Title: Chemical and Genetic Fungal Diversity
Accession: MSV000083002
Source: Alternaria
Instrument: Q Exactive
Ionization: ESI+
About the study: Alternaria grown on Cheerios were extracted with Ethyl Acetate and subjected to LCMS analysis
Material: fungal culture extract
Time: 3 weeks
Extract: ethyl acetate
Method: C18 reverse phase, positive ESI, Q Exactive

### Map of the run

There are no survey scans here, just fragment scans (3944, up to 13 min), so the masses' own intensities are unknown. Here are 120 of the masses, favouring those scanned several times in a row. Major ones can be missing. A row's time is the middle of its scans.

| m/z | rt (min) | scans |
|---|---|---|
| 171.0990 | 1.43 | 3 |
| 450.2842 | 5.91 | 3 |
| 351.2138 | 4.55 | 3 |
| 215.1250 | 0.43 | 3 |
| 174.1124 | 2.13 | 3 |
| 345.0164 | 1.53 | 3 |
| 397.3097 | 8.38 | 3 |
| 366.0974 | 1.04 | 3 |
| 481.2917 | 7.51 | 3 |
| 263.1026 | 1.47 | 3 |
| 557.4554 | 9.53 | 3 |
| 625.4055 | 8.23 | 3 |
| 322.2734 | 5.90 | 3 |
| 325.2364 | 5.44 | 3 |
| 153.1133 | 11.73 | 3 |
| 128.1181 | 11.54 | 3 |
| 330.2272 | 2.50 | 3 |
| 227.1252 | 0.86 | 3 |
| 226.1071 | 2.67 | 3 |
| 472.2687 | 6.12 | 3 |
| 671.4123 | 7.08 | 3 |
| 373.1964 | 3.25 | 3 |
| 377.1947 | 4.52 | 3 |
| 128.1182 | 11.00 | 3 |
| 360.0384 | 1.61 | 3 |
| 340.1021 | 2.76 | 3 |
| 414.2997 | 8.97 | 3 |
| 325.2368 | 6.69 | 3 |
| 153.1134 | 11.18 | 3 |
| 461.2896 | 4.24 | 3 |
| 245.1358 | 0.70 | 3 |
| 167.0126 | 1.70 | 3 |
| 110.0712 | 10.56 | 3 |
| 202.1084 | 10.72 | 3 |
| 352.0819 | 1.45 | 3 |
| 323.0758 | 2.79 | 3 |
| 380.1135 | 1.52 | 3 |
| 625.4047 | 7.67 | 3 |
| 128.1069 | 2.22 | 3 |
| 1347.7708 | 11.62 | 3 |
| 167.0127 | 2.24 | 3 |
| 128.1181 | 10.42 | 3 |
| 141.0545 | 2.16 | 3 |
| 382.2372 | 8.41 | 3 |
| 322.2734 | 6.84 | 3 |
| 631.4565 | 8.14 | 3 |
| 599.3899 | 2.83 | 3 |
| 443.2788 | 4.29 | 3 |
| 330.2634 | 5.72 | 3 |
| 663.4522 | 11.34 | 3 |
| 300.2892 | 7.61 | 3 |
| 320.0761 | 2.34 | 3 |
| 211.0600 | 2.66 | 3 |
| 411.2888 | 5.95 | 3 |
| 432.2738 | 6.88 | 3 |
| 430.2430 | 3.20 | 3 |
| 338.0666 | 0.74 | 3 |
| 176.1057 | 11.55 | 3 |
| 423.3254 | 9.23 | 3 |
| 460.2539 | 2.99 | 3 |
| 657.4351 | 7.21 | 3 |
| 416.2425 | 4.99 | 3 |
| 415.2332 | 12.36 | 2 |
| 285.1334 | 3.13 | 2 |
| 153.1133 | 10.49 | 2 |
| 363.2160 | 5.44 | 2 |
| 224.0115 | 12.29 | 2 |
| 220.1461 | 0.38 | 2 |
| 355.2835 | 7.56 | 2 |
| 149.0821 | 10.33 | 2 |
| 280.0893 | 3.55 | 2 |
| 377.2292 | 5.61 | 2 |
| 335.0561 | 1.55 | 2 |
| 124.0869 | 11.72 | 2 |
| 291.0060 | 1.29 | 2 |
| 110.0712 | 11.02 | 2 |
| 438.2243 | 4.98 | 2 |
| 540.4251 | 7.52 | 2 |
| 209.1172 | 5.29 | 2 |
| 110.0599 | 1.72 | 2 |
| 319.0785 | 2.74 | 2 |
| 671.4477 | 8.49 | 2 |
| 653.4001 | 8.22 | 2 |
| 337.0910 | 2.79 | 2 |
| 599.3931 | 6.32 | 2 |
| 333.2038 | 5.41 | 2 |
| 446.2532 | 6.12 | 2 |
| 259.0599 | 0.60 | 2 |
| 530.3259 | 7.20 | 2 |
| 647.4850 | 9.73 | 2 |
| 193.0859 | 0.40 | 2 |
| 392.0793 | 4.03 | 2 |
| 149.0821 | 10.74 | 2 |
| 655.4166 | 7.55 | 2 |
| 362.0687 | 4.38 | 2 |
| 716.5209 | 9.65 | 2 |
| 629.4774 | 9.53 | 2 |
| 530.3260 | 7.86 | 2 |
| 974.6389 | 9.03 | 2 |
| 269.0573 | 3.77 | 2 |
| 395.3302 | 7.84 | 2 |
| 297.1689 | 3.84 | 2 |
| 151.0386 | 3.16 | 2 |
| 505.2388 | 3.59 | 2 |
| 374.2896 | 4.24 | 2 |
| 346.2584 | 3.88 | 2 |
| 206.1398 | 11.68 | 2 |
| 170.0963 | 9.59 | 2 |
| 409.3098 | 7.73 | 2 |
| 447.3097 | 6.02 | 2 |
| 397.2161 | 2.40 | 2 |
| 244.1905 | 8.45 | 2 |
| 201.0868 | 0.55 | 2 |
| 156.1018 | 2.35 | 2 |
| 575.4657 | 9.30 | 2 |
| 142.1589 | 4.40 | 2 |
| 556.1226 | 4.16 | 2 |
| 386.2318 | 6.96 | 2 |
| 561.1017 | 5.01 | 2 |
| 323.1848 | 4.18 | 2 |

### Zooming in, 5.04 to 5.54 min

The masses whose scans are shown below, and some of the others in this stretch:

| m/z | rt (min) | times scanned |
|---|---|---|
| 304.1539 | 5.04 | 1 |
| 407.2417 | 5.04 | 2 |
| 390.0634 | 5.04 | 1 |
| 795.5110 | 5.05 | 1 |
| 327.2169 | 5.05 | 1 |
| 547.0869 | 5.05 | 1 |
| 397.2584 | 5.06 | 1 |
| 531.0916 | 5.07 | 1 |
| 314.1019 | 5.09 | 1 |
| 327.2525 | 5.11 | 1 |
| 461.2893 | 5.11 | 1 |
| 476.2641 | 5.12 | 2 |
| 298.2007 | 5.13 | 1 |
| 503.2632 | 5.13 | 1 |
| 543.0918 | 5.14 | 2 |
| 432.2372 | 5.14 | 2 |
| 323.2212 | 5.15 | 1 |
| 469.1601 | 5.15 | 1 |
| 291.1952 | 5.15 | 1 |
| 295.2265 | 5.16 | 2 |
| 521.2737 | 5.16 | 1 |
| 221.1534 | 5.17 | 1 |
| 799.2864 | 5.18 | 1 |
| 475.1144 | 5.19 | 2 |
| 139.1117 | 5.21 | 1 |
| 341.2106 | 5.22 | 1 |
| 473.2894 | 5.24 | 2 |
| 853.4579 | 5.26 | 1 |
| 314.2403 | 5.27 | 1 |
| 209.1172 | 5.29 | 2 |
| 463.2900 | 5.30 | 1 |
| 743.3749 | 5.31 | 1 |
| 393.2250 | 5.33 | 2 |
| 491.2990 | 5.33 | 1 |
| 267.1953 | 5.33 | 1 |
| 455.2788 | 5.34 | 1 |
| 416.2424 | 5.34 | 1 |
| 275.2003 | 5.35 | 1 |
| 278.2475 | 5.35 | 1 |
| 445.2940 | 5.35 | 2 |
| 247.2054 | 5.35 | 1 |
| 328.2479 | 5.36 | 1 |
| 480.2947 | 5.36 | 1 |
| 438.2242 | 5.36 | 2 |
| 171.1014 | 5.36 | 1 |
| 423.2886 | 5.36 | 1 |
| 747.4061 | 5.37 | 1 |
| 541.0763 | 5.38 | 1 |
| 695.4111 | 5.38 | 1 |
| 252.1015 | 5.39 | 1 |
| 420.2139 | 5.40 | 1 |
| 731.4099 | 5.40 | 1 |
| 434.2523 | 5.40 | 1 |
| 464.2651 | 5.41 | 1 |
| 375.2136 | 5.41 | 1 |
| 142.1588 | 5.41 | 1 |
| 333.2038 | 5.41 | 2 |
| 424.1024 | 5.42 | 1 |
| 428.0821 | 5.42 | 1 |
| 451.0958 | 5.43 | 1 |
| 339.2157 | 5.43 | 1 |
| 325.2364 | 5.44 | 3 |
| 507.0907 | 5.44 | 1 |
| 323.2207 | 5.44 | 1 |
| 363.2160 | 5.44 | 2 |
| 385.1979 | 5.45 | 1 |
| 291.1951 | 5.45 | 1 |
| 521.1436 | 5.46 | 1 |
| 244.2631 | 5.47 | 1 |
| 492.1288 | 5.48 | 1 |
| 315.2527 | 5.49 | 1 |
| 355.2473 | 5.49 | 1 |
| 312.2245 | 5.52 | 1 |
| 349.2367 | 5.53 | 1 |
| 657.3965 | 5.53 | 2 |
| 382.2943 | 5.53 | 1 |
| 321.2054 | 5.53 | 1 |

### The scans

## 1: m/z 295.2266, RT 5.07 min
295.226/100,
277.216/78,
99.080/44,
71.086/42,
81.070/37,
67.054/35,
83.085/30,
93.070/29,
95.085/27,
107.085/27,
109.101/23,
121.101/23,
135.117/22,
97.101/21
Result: The ion is C18H31O3+.
Assigned peaks:
- 295.226 = precursor
- 277.216 = C18H29O2+ (loss of H2O)
- 135.117 = C10H15+ (loss of C8H16O3)
- 109.101 = C8H13+ (loss of C10H18O3)
- 107.085 = C8H11+ (loss of C10H20O3)
- 99.080 = C6H11O+ (loss of C12H20O2)
- 97.101 = C7H13+ (loss of C11H18O3)
- 95.085 = C7H11+
- 93.070 = C7H9+
- 83.085 = C6H11+
- 81.070 = C6H9+
- 71.086 = C5H11+
- 67.054 = C5H7+

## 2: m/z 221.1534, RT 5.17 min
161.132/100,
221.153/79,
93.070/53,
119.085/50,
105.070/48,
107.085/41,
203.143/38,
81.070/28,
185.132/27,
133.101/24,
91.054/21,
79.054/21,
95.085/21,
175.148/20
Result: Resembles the [M+H-H2O]+ spectrum of Walleminone (C=C1CC(O)C(O)C(C)C(=O)CC2C1CC2(C)C, m/z 235.1693); the precursor differs by -CH2. 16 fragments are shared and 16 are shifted. Ion formula C14H21O2+. Treat the relationship as a lead only.
Assigned peaks:
- 221.153 = precursor
- 203.143 = C14H19O+ (loss of H2O)
- 185.132 = C14H17+ (loss of 2 H2O)
- 175.148 = C13H19+ (loss of CH2O2)
- 161.132 = C12H17+ (loss of C2H4O2)
- 133.101 = C10H13+ (loss of C4H8O2)
- 119.085 = C9H11+ (loss of C5H10O2)
- 107.085 = C8H11+ (loss of C6H10O2)
- 105.070 = C8H9+ (loss of C6H12O2)
- 95.085 = C7H11+ (loss of C7H10O2)
- 93.070 = C7H9+ (loss of C7H12O2)
- 91.054 = C7H7+ (loss of C7H14O2)
- 81.070 = C6H9+ (loss of C8H12O2)
- 79.054 = C6H7+ (loss of C8H14O2)

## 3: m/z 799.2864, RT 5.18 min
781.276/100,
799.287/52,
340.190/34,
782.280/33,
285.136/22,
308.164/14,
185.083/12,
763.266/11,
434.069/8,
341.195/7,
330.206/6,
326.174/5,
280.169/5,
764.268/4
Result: Losses from the precursor: H2O to 781.276, 2 H2O to 763.266.

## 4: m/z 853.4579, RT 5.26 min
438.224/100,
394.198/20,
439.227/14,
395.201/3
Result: Ion formula probably C48H66N2NaO10+. Another ion of the same compound would help confirm this.
Assigned peaks:
- 438.224 = C24H33NNaO5+
- 394.198 = C22H29NNaO4+

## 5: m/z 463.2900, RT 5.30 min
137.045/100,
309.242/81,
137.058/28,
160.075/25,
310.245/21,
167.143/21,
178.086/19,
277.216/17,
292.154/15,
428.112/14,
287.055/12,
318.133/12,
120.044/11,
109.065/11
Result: Fragments with one fitting formula: 167.143 C11H19O+, 109.065 C7H9O+.

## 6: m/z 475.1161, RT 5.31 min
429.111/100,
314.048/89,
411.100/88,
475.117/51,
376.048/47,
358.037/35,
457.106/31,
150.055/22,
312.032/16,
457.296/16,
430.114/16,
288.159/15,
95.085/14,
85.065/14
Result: Losses from the precursor: H2O to 457.106, CH2O2 to 429.111, CH2O2 + H2O to 411.100. Formula candidates: C22H23N2O8S+, score 0.81. If right, neutral C22H22N2O8S, [M+H]+. Under C22H23N2O8S+: fragment formulas: 457.106 C22H21N2O7S+, 429.111 C21H21N2O6S+, 411.100 C21H19N2O5S+, 376.048 C17H14NO7S+, 358.037 C17H12NO6S+, 314.048 C16H12NO4S+, 312.032 C16H10NO4S+, 150.055 C8H8NO2+, 95.085 C7H11+, 85.065 C5H9O+.

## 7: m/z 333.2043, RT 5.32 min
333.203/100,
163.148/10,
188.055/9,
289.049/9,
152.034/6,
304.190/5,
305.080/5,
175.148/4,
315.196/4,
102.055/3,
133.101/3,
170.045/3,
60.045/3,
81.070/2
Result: Fragments with one fitting formula: 163.148 C12H19+, 133.101 C10H13+, 102.055 C4H8NO2+, 81.070 C6H9+, 60.045 C2H6NO+.

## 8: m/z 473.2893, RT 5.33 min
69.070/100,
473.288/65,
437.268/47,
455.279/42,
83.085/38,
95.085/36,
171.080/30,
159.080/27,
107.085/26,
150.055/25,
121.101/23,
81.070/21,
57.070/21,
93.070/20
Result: The ion is C28H41O6+.
Assigned peaks:
- 473.288 = precursor
- 455.279 = C28H39O5+ (loss of H2O)
- 437.268 = C28H37O4+ (loss of 2 H2O)
- 171.080 = C12H11O+
- 159.080 = C11H11O+
- 107.085 = C8H11+
- 95.085 = C7H11+
- 93.070 = C7H9+
- 83.085 = C6H11+
- 81.070 = C6H9+
- 69.070 = C5H9+
- 57.070 = C4H9+

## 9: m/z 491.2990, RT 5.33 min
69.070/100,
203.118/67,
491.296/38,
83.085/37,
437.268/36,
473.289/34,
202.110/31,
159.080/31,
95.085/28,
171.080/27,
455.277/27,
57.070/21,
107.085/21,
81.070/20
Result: The ion is C28H43O7+.
Assigned peaks:
- 491.296 = precursor
- 473.289 = C28H41O6+ (loss of H2O)
- 437.268 = C28H37O4+ (loss of 3 H2O)
- 171.080 = C12H11O+
- 159.080 = C11H11O+
- 107.085 = C8H11+
- 95.085 = C7H11+
- 83.085 = C6H11+
- 81.070 = C6H9+
- 69.070 = C5H9+
- 57.070 = C4H9+

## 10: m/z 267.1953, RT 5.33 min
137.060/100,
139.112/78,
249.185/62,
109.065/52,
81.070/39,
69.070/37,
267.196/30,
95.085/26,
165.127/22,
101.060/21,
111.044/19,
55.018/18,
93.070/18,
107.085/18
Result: The ion is C16H27O3+.
Assigned peaks:
- 267.196 = precursor
- 249.185 = C16H25O2+ (loss of H2O)
- 165.127 = C11H17O+ (loss of C5H10O2)
- 139.112 = C9H15O+ (loss of C7H12O2)
- 137.060 = C8H9O2+ (loss of C8H18O)
- 111.044 = C6H7O2+ (loss of C10H20O)
- 109.065 = C7H9O+ (loss of C9H18O2)
- 107.085 = C8H11+ (loss of C8H16O3)
- 101.060 = C5H9O2+ (loss of C11H18O)
- 95.085 = C7H11+ (loss of C9H16O3)
- 93.070 = C7H9+ (loss of C9H18O3)
- 81.070 = C6H9+ (loss of C10H18O3)
- 69.070 = C5H9+ (loss of C11H18O3)
- 55.018 = C3H3O+

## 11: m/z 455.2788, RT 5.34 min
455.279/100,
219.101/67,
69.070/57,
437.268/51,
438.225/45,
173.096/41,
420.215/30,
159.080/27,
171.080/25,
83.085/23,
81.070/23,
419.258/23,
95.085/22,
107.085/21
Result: The ion is C28H39O5+.
Assigned peaks:
- 455.279 = precursor
- 437.268 = C28H37O4+ (loss of H2O)
- 419.258 = C28H35O3+ (loss of 2 H2O)
- 219.101 = C13H15O3+
- 173.096 = C12H13O+
- 171.080 = C12H11O+
- 159.080 = C11H11O+
- 107.085 = C8H11+
- 95.085 = C7H11+
- 83.085 = C6H11+
- 81.070 = C6H9+
- 69.070 = C5H9+

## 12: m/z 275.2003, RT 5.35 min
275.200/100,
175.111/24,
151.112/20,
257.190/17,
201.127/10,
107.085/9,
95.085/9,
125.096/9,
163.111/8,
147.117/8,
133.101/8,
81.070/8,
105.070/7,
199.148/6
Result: The ion is C18H27O2+. May be an in-source fragment.
Assigned peaks:
- 275.200 = precursor
- 257.190 = C18H25O+ (loss of H2O)
- 201.127 = C14H17O+ (loss of C4H10O)
- 199.148 = C15H19+ (loss of C3H8O2)
- 175.111 = C12H15O+ (loss of C6H12O)
- 163.111 = C11H15O+ (loss of C7H12O)
- 151.112 = C10H15O+ (loss of C8H12O)
- 147.117 = C11H15+ (loss of C7H12O2)
- 133.101 = C10H13+ (loss of C8H14O2)
- 125.096 = C8H13O+ (loss of C10H14O)
- 107.085 = C8H11+ (loss of C10H16O2)
- 105.070 = C8H9+ (loss of C10H18O2)
- 95.085 = C7H11+ (loss of C11H16O2)
- 81.070 = C6H9+ (loss of C12H18O2)

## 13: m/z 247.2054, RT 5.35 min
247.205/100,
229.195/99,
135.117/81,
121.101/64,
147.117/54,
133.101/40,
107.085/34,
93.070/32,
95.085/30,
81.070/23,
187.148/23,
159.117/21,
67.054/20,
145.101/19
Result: The ion is C17H27O+.
Assigned peaks:
- 247.205 = precursor
- 229.195 = C17H25+ (loss of H2O)
- 187.148 = C14H19+ (loss of C3H8O)
- 159.117 = C12H15+ (loss of C5H12O)
- 147.117 = C11H15+ (loss of C6H12O)
- 145.101 = C11H13+ (loss of C6H14O)
- 135.117 = C10H15+ (loss of C7H12O)
- 133.101 = C10H13+ (loss of C7H14O)
- 107.085 = C8H11+ (loss of C9H16O)
- 95.085 = C7H11+ (loss of C10H16O)
- 93.070 = C7H9+ (loss of C10H18O)
- 81.070 = C6H9+ (loss of C11H18O)
- 67.054 = C5H7+ (loss of C12H20O)

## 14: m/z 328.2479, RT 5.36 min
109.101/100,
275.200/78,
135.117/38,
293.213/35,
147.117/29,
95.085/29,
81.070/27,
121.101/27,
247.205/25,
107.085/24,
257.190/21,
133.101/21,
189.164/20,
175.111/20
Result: Likely formula C18H30O4 ([M+NH4]+, ion C18H34NO4+). A better scan would help confirm this.
Assigned peaks:
- 275.200 = C18H27O2+ (loss of 2 H2O + NH3)
- 257.190 = C18H25O+
- 247.205 = C17H27O+
- 175.111 = C12H15O+
- 147.117 = C11H15+
- 135.117 = C10H15+ (loss of C8H19NO4)
- 133.101 = C10H13+
- 109.101 = C8H13+
- 107.085 = C8H11+
- 95.085 = C7H11+
- 81.070 = C6H9+

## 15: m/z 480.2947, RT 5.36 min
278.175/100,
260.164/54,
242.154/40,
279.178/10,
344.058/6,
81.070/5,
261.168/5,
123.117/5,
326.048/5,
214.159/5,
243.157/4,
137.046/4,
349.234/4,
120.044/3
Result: Ion formula probably C26H42NO7+.
Assigned peaks:
- 278.175 = C16H24NO3+
- 260.164 = C16H22NO2+
- 242.154 = C16H20NO+
- 214.159 = C15H20N+
- 123.117 = C9H15+
- 81.070 = C6H9+

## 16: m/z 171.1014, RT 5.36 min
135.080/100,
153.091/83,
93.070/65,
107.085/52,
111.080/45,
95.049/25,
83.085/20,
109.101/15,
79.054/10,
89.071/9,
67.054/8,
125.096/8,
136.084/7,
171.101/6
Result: Likely formula C9H14O3 ([M+H]+, ion C9H15O3+).
Assigned peaks:
- 171.101 = precursor
- 153.091 = C9H13O2+ (loss of H2O)
- 135.080 = C9H11O+ (loss of 2 H2O)
- 125.096 = C8H13O+ (loss of CH2O2)
- 111.080 = C7H11O+ (loss of C2H4O2)
- 109.101 = C8H13+ (loss of CH2O3)
- 107.085 = C8H11+ (loss of CH2O2 + H2O)
- 95.049 = C6H7O+ (loss of C3H8O2)
- 93.070 = C7H9+ (loss of C2H6O3)
- 83.085 = C6H11+ (loss of C3H4O3)
- 79.054 = C6H7+ (loss of C3H8O3)
- 67.054 = C5H7+ (loss of C4H8O3)
Possible structures for C9H14O3 [M+H]+ (probability):
- 5-(4-oxopentyl)oxolan-2-one, CC(=O)CCCC1CCC(=O)O1, p=0.22
- 6-(3-oxobutyl)oxan-2-one, CC(=O)CCC1CCCC(=O)O1, p=0.08
- none of these, p=0.70

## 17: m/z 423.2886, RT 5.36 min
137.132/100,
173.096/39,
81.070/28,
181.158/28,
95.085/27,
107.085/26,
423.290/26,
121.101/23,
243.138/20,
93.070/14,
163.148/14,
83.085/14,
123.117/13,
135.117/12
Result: Ion formula probably C28H39O3+.
Assigned peaks:
- 423.290 = precursor
- 243.138 = C16H19O2+ (loss of C12H20O)
- 181.158 = C12H21O+
- 173.096 = C12H13O+
- 163.148 = C12H19+
- 137.132 = C10H17+
- 135.117 = C10H15+
- 123.117 = C9H15+
- 107.085 = C8H11+
- 95.085 = C7H11+
- 93.070 = C7H9+
- 83.085 = C6H11+
- 81.070 = C6H9+

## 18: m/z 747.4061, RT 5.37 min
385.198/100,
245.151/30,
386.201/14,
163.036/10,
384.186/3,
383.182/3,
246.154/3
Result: The ion is C42H60NaO10+. Likely class: Naphthopyrans.
Assigned peaks:
- 385.198 = C21H30NaO5+
- 245.151 = C14H22NaO2+
- 163.036 = C7H8NaO3+

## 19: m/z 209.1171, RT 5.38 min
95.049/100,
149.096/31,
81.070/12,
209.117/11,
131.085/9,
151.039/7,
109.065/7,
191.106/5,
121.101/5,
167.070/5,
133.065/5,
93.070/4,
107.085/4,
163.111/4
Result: The ion is C12H17O3+.
Assigned peaks:
- 209.117 = precursor
- 191.106 = C12H15O2+ (loss of H2O)
- 167.070 = C9H11O3+ (loss of C3H6)
- 151.039 = C8H7O3+ (loss of C4H10)
- 149.096 = C10H13O+ (loss of C2H4O2)
- 133.065 = C9H9O+ (loss of C3H8O2)
- 131.085 = C10H11+ (loss of C2H6O3)
- 109.065 = C7H9O+ (loss of C5H8O2)
- 107.085 = C8H11+ (loss of C4H6O3)
- 95.049 = C6H7O+ (loss of C6H10O2)
- 93.070 = C7H9+ (loss of C5H8O3)
- 81.070 = C6H9+ (loss of C6H8O3)

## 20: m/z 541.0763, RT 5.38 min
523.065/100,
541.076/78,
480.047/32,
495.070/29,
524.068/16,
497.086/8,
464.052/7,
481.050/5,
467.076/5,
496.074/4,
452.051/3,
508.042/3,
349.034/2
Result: Likely formula C29H16O11 ([M+H]+, ion C29H17O11+).
Assigned peaks:
- 541.076 = precursor
- 523.065 = C29H15O10+ (loss of H2O)
- 497.086 = C28H17O9+ (loss of CO2)
- 495.070 = C28H15O9+ (loss of CH2O2)
- 467.076 = C27H15O8+ (loss of C2H2O3)

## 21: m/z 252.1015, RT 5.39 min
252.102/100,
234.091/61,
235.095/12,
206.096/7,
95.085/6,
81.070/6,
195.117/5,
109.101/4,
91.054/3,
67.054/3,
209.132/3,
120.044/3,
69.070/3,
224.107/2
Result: Likely formula C16H13NO2 ([M+H]+, ion C16H14NO2+).
Assigned peaks:
- 252.102 = precursor
- 234.091 = C16H12NO+ (loss of H2O)
- 206.096 = C15H12N+ (loss of CH2O2)
- 120.044 = C7H6NO+ (loss of C9H8O)
- 91.054 = C7H7+ (loss of C9H7NO2)
- 81.070 = C6H9+ (loss of C10H5NO2)
- 67.054 = C5H7+ (loss of C11H7NO2)

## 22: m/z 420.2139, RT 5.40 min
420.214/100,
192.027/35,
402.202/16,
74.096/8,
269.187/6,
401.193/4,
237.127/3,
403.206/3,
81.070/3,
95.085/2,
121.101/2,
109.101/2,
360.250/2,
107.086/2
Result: Likely formula C24H31NO4 ([M+Na]+, ion C24H31NNaO4+).
Assigned peaks:
- 420.214 = precursor
- 402.202 = C24H29NNaO3+ (loss of H2O)
- 269.187 = C17H26NaO+ (loss of C7H5NO3)
- 237.127 = C17H17O+ (loss of C7H14NNaO3)
- 192.027 = C7H7NNaO4+
- 109.101 = C8H13+
- 107.086 = C8H11+
- 95.085 = C7H11+
- 81.070 = C6H9+
- 74.096 = C4H12N+

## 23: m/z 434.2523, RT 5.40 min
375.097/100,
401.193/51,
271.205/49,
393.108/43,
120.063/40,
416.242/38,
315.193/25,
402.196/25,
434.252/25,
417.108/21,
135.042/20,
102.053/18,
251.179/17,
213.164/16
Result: Ion formula probably C24H36NO6+. A better scan would help confirm this.

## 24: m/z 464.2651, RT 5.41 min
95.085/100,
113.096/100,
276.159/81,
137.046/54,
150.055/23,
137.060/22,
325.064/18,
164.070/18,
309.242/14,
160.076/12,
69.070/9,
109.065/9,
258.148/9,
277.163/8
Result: Ion formula probably C25H38NO7+. A better scan would help confirm this.
Assigned peaks:
- 309.242 = C19H33O3+ (loss of C6H5NO4)
- 276.159 = C16H22NO3+ (loss of C9H16O4)
- 258.148 = C16H20NO2+
- 164.070 = C9H10NO2+
- 160.076 = C10H10NO+
- 150.055 = C8H8NO2+
- 137.060 = C8H9O2+
- 113.096 = C7H13O+
- 109.065 = C7H9O+
- 95.085 = C7H11+
- 69.070 = C5H9+

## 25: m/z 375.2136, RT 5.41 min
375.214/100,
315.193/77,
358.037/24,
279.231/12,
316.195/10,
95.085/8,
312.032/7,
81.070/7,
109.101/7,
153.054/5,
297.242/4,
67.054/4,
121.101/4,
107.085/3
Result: Likely formula C20H32O5 ([M+Na]+, ion C20H32NaO5+).
Assigned peaks:
- 375.214 = precursor
- 315.193 = C18H28NaO3+ (loss of C2H4O2)
- 279.231 = C18H31O2+ (loss of C2HNaO3)
- 153.054 = C8H9O3+
- 109.101 = C8H13+
- 107.085 = C8H11+
- 95.085 = C7H11+
- 81.070 = C6H9+
- 67.054 = C5H7+

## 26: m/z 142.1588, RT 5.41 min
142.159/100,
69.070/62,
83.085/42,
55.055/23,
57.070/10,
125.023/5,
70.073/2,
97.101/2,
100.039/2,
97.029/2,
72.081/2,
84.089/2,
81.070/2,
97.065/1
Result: The ion is C9H20N+.
Assigned peaks:
- 142.159 = precursor
- 83.085 = C6H11+ (loss of C3H9N)
- 69.070 = C5H9+ (loss of C4H11N)
- 57.070 = C4H9+ (loss of C5H11N)
- 55.055 = C4H7+ (loss of C5H13N)

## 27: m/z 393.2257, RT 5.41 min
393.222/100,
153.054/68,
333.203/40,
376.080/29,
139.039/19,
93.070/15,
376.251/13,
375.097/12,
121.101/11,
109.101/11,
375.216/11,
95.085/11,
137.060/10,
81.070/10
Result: Losses from the precursor: H2O to 375.216. Fragments with one fitting formula: 153.054 C8H9O3+, 139.039 C7H7O3+, 137.060 C8H9O2+, 109.101 C8H13+, 95.085 C7H11+, 93.070 C7H9+, 81.070 C6H9+.

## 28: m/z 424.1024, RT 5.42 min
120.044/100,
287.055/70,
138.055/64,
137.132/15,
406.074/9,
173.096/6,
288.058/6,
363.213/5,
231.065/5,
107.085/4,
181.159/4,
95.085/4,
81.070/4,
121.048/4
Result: Fragments with one fitting formula: 138.055 C7H8NO2+, 137.132 C10H17+. Formula candidates: C14H22N3O10S+, score 0.27.

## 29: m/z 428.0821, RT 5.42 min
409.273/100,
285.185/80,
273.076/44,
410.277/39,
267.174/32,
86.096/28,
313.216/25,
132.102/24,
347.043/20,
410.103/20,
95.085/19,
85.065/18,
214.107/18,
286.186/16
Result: Fragments with one fitting formula: 132.102 C6H14NO2+, 95.085 C7H11+, 86.096 C5H12N+, 85.065 C5H9O+. Often a marker: 86.096 (leucine or isoleucine immonium); isomers are possible.

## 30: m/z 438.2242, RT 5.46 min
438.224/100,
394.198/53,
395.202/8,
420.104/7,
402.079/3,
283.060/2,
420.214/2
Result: Likely formula C24H33NO5 ([M+Na]+, ion C24H33NNaO5+).
Assigned peaks:
- 438.224 = precursor
- 394.198 = C22H29NNaO4+ (loss of C2H4O)

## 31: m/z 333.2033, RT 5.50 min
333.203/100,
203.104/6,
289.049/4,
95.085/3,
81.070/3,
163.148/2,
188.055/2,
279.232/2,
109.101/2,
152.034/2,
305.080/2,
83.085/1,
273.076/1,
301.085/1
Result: Comes out with scan 14, and together they fit one molecule, C18H30O4, as [M+NH4]+ there and [M+Na]+ here. So this ion is probably C18H30NaO4+.
Assigned peaks:
- 333.203 = precursor
- 203.104 = C11H16NaO2+ (loss of C7H14O2)
- 163.148 = C12H19+ (loss of C6H11NaO4)
- 109.101 = C8H13+
- 95.085 = C7H11+
- 83.085 = C6H11+
- 81.070 = C6H9+

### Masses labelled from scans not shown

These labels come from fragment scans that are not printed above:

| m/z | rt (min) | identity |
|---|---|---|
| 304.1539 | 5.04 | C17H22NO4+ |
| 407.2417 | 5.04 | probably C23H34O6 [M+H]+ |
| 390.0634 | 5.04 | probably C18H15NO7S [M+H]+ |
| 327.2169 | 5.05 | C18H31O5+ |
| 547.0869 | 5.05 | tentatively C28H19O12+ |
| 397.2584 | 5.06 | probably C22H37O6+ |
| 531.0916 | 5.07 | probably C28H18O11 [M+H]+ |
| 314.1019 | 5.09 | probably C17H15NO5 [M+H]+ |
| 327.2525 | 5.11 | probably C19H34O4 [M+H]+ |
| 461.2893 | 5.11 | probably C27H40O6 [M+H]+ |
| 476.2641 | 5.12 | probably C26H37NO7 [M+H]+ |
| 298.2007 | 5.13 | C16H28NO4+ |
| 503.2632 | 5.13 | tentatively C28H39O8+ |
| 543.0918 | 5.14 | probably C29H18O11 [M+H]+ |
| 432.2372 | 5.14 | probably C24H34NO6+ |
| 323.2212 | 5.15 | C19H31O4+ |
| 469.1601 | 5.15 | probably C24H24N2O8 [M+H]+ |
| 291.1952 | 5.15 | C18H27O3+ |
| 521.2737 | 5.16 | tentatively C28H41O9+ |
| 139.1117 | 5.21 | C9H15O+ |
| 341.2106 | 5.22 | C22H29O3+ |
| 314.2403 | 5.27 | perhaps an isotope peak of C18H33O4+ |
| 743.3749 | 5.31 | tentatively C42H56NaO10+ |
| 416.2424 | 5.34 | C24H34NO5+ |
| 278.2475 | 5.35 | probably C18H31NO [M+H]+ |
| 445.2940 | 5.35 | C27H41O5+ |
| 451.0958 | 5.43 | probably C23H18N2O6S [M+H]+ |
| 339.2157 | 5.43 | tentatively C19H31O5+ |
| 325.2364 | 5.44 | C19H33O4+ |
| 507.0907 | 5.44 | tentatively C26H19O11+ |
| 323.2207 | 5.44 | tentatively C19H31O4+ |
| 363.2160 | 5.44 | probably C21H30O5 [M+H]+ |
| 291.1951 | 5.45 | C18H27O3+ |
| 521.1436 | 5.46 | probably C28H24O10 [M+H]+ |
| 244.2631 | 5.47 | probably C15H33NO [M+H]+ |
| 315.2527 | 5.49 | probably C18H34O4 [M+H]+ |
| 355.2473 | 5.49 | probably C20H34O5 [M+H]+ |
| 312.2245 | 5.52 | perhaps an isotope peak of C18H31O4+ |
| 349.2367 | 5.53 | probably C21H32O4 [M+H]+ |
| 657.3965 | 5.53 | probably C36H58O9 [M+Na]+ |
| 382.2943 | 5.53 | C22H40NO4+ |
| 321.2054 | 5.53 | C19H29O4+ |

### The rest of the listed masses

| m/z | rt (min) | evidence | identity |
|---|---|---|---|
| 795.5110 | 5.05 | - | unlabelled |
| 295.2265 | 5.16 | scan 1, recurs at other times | C18H31O3+ (perhaps background, or a peak's tail) |
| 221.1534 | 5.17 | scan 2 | C14H21O2+ |
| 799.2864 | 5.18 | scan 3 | unlabelled |
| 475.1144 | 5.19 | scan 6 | unlabelled |
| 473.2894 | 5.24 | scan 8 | C28H41O6+ |
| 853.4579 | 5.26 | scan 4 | tentatively C48H66N2NaO10+ |
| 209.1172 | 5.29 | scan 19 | C12H17O3+ |
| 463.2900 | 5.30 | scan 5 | unlabelled |
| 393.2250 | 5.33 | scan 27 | unlabelled |
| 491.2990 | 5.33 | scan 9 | C28H43O7+ |
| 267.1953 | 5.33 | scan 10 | C16H27O3+ |
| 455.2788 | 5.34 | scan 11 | C28H39O5+ |
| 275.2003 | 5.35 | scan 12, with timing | probably [M+H-2H2O]+ of the molecule that gives 328.2479 (C18H30O4) |
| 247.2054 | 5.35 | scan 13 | C17H27O+ |
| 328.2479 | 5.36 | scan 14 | probably C18H30O4 [M+NH4]+ |
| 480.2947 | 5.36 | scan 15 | tentatively C26H42NO7+ |
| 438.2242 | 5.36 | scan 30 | probably C24H33NO5 [M+Na]+ |
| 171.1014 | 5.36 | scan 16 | probably C9H14O3 [M+H]+ |
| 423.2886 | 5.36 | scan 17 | tentatively C28H39O3+ |
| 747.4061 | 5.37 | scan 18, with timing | probably [2M+Na]+ of the molecule that gives 363.2160 (C21H30O5) |
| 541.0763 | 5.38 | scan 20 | probably C29H16O11 [M+H]+ |
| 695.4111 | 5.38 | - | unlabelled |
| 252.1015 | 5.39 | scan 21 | probably C16H13NO2 [M+H]+ |
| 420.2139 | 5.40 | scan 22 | probably C24H31NO4 [M+Na]+ |
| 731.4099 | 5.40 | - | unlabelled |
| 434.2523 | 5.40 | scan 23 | tentatively C24H36NO6+ |
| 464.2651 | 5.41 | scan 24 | tentatively C25H38NO7+ |
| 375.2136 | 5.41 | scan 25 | probably C20H32O5 [M+Na]+ |
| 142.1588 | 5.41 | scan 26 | C9H20N+ |
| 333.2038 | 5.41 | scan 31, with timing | probably [M+Na]+ of the molecule that gives 328.2479 (C18H30O4) |
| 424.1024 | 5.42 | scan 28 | unlabelled |
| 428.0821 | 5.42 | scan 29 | unlabelled |
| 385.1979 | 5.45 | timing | probably [M+Na]+ of the molecule that gives 363.2160 (C21H30O5) |
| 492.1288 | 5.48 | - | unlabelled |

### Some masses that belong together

- At 5.36 min, 3 masses probably come from one molecule, C18H30O4: 328.2479 [M+NH4]+, 333.2038 [M+Na]+ and 275.2003 [M+H-2H2O]+.
- At 5.44 min, 3 masses probably come from one molecule, C21H30O5: 363.2160 [M+H]+, 385.1979 [M+Na]+ and 747.4061 [2M+Na]+.